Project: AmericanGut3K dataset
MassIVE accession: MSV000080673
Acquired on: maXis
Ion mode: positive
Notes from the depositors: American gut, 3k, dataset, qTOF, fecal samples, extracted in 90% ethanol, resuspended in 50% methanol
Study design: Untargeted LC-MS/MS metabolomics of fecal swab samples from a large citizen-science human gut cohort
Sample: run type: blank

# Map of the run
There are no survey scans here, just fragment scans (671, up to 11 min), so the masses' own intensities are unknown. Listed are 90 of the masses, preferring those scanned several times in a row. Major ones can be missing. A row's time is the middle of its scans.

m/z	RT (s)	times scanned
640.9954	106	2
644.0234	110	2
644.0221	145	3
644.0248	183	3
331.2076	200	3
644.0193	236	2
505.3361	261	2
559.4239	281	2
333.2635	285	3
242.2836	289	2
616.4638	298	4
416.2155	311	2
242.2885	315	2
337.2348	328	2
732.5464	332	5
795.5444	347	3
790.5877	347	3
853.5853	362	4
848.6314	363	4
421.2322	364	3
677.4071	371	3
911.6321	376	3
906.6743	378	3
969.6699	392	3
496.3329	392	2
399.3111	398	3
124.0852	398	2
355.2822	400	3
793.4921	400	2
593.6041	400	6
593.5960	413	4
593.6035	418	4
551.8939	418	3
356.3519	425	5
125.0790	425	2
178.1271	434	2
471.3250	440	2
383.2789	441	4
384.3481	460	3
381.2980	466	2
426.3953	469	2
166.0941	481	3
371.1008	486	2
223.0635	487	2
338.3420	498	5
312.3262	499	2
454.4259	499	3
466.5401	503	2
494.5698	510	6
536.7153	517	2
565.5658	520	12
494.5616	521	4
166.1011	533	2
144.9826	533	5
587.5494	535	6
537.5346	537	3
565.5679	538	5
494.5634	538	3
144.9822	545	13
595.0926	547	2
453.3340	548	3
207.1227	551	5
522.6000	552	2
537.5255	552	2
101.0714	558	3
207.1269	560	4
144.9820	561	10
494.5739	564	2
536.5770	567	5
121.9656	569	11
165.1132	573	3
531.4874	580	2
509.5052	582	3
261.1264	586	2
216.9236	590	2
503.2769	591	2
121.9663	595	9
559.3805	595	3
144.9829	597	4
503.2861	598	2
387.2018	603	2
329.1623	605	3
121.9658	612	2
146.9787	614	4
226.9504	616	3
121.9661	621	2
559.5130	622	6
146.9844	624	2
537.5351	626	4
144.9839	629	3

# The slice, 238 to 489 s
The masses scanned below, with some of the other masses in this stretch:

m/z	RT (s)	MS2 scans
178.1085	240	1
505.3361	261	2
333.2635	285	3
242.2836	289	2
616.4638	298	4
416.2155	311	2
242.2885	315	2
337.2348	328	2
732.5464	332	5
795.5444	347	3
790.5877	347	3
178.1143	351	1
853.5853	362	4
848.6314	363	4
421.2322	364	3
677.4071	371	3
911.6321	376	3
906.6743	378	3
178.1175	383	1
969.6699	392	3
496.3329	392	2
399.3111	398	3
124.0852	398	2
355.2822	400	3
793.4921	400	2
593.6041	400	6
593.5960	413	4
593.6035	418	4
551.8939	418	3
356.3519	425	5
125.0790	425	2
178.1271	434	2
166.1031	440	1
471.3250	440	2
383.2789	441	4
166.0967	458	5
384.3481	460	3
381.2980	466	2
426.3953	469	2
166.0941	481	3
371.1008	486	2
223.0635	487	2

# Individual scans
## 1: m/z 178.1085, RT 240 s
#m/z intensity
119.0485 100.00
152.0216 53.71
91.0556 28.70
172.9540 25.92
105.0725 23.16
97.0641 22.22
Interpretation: C8H12N5+; most likely C8H11N5 as [M+H]+. No structure assigned.

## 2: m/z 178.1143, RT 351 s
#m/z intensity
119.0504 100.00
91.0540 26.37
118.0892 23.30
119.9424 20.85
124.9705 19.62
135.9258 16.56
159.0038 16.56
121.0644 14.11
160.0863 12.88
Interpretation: No confident formula. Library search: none.

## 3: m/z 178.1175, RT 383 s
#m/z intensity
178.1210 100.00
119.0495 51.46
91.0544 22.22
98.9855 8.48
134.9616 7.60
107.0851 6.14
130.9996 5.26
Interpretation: No confident formula. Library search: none.

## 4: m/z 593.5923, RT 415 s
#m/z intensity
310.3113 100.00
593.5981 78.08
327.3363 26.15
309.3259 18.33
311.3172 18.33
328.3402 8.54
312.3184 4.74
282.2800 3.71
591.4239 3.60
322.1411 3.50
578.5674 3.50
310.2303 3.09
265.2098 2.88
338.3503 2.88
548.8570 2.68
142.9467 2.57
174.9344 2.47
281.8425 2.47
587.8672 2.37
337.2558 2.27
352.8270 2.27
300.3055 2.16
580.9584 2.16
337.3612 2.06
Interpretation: Tentatively CCCCCCCCCCCCCCCCCC(=O)NCCNC(=O)CCCCCCCCCCCCCCCCC or a related isomer (C38H76N2O2, [M+H]+). Confidence 0.52. Class: Fatty Acyls.
Structure candidates for C38H76N2O2 [M+H]+, most likely first:
- CCCCCCCCCCCCCCCCCC(=O)NCCNC(=O)CCCCCCCCCCCCCCCCC (43%)
- something else (57%)
Assigned peaks:
- 309.3259 C20H41N2+
- 310.3113 C20H40NO+
- 327.3363 C20H43N2O+
- 593.5981 C38H77N2O2+ precursor

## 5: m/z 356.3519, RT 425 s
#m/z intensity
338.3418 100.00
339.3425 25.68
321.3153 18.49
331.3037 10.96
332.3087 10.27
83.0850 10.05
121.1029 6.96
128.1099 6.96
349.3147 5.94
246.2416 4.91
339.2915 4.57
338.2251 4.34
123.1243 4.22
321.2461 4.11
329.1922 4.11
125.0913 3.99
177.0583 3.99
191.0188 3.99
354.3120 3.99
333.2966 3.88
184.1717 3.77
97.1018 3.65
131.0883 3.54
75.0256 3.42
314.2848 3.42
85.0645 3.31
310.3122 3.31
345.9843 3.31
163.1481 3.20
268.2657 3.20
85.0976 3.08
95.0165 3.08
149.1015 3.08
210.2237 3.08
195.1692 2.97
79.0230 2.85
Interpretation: C22H46NO2+; most likely C22H45NO2 as [M+H]+. No structure assigned. Confidence 0.90.
Assigned peaks:
- 83.0850 C6H11+
- 246.2416 C14H32NO2+ (C8H14 lost)
- 321.3153 C22H41O+ (H2O + NH3 lost)
- 338.3418 C22H44NO+ (H2O lost)

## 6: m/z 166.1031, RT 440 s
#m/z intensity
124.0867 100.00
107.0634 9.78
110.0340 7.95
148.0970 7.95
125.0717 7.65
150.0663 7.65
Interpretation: No confident formula. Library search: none.

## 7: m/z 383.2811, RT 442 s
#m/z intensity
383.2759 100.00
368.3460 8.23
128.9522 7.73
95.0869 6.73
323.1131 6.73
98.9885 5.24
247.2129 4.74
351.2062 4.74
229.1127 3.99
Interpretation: Best ion formula, uncertain: C22H39O5+. This scan alone may not settle the call.

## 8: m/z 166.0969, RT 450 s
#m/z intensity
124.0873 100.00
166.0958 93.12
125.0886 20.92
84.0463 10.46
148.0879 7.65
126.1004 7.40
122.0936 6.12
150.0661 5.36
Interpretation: C8H12N3O+; most likely C8H11N3O as [M+H]+. No structure assigned. This scan alone may not settle the call. Confidence 0.78.
Assigned peaks:
- 124.0873 C6H10N3+ (C2H2O lost)
- 150.0661 C7H8N3O+ (CH4 lost)
- 166.0958 C8H12N3O+ precursor

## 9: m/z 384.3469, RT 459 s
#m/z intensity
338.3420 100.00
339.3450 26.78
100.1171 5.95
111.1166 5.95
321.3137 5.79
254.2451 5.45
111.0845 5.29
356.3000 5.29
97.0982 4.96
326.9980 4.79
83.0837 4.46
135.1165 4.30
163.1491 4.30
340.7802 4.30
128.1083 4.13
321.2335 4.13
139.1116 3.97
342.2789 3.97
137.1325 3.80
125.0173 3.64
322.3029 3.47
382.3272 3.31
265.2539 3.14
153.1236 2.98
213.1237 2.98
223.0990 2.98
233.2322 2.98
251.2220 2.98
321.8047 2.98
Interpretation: C23H46NO3+; most likely C23H45NO3 as [M+H]+. No structure assigned. Confidence 0.82.
Assigned peaks:
- 111.1166 C8H15+
- 135.1165 C10H15+
- 321.3137 C22H41O+ (CH5NO2 lost)
- 338.3420 C22H44NO+ (CH2O2 lost)

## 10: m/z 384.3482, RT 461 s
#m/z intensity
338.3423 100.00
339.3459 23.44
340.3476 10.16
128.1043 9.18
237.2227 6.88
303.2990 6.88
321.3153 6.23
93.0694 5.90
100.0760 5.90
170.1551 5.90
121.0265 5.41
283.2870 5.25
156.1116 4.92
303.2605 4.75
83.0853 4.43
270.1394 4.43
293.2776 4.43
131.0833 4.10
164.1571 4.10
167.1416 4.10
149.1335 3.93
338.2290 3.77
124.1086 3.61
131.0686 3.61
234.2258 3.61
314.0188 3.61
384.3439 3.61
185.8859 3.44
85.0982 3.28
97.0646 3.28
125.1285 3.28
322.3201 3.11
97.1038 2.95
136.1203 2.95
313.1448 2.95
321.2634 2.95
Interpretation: C23H46NO3+; most likely C23H45NO3 as [M+H]+. No structure assigned. Confidence 0.77.
Assigned peaks:
- 83.0853 C6H11+
- 93.0694 C7H9+
- 100.0760 C5H10NO+
- 167.1416 C11H19O+
- 321.3153 C22H41O+ (CH5NO2 lost)
- 338.3423 C22H44NO+ (CH2O2 lost)
- 384.3439 C23H46NO3+ precursor

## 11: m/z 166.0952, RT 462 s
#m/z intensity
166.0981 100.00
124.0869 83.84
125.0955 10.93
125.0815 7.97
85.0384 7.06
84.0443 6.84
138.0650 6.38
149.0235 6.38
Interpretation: C8H12N3O+; most likely C8H11N3O as [M+H]+. No structure assigned. Confidence 0.84.
Assigned peaks:
- 84.0443 C4H6NO+ (C4H6N2 lost)
- 124.0869 C6H10N3+ (C2H2O lost)
- 138.0650 C6H8N3O+ (C2H4 lost)
- 166.0981 C8H12N3O+ precursor

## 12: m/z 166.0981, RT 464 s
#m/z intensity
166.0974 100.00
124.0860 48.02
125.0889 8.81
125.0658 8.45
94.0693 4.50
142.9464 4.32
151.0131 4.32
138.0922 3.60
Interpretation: C8H12N3O+; most likely C8H11N3O as [M+H]+. No structure assigned. This scan alone may not settle the call. Confidence 0.80.
Structure candidates for C8H11N3O [M+H]+, most likely first:
- N-(2,5-dimethylpyrimidin-4-yl)acetamide, CC(=O)Nc1nc(C)ncc1C (in silico) (6%)
- N-(2,6-dimethylpyrimidin-4-yl)acetamide, CC(=O)Nc1cc(C)nc(C)n1 (in silico) (4%)
- N-(4,6-dimethylpyrimidin-2-yl)acetamide, CC(=O)Nc1nc(C)cc(C)n1 (4%)
- something else (86%)
Assigned peaks:
- 124.0860 C6H10N3+ (C2H2O lost)
- 166.0974 C8H12N3O+ precursor

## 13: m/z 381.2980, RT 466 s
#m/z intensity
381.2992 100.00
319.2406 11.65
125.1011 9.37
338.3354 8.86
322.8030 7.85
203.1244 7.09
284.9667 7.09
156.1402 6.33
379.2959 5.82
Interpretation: Best ion formula, uncertain: C23H41O4+. This scan alone may not settle the call.

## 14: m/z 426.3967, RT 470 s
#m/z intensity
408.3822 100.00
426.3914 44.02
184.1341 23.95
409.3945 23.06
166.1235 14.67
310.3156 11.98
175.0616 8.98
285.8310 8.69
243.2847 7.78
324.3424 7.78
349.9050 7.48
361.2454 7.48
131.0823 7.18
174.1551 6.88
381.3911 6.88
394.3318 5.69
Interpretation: Composition C26H52NO3+; not identified further. This scan alone may not settle the call. Confidence 0.91.
Assigned peaks:
- 408.3822 C26H50NO2+ (H2O lost)
- 426.3914 C26H52NO3+ precursor

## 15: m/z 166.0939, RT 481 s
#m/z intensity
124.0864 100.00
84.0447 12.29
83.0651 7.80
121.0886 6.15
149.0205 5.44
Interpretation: Fragments with one fitting formula: 124.0864 C6H10N3+, 84.0447 C4H6NO+. No confident formula. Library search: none.

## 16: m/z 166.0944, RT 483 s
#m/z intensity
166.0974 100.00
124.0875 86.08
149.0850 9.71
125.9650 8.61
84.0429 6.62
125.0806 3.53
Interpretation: Best ion formula, uncertain: C8H12N3O+. Confidence 0.59.
Assigned peaks:
- 124.0875 C6H10N3+ (C2H2O lost)
- 166.0974 C8H12N3O+ precursor

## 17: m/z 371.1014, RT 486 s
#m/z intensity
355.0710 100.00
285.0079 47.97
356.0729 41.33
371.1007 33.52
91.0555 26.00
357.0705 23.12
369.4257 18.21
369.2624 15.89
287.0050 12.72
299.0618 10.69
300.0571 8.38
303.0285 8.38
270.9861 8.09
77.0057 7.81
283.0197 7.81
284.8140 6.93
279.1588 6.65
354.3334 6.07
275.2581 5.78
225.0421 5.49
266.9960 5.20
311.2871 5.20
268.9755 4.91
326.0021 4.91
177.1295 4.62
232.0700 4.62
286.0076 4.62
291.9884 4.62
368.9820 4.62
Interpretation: Reads as siloxane background ion. Confidence 0.95.

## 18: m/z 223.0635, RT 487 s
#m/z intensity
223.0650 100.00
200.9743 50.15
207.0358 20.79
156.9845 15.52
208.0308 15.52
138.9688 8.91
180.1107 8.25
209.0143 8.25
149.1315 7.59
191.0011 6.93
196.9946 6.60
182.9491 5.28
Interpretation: Best ion formula, uncertain: C9H19S3+. This scan alone may not settle the call.

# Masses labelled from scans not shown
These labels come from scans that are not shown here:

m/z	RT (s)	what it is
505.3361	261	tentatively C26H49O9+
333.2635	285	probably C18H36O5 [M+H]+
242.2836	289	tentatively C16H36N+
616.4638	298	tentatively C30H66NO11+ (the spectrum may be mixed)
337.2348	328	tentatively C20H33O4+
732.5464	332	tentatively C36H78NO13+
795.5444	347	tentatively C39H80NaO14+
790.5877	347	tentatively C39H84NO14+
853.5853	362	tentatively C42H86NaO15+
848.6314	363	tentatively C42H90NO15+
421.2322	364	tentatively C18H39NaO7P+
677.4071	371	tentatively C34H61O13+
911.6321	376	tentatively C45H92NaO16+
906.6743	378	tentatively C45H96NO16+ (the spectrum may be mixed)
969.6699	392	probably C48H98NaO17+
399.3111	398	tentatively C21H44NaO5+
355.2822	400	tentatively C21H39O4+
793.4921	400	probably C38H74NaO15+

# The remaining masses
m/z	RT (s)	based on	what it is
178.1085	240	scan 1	probably C8H11N5 [M+H]+
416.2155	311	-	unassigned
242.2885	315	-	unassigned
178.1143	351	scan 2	unassigned
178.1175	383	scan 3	unassigned
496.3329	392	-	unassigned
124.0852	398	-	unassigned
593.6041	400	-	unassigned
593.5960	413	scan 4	tentatively CCCCCCCCCCCCCCCCCC(=O)NCCNC(=O)CCCCCCCCCCCCCCCCC or an isomer, C38H76N2O2 [M+H]+, usually a lab contaminant
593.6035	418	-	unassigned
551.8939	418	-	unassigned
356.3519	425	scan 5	probably C22H45NO2 [M+H]+
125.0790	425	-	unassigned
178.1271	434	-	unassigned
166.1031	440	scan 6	unassigned
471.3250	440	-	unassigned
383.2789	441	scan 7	tentatively C22H39O5+
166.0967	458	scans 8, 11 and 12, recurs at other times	probably C8H11N3O [M+H]+ (perhaps background, or a peak's tail)
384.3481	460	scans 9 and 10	probably C23H45NO3 [M+H]+
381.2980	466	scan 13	tentatively C23H41O4+
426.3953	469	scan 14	probably C26H52NO3+
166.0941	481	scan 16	tentatively C8H12N3O+
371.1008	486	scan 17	probably a siloxane background ion
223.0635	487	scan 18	tentatively C9H19S3+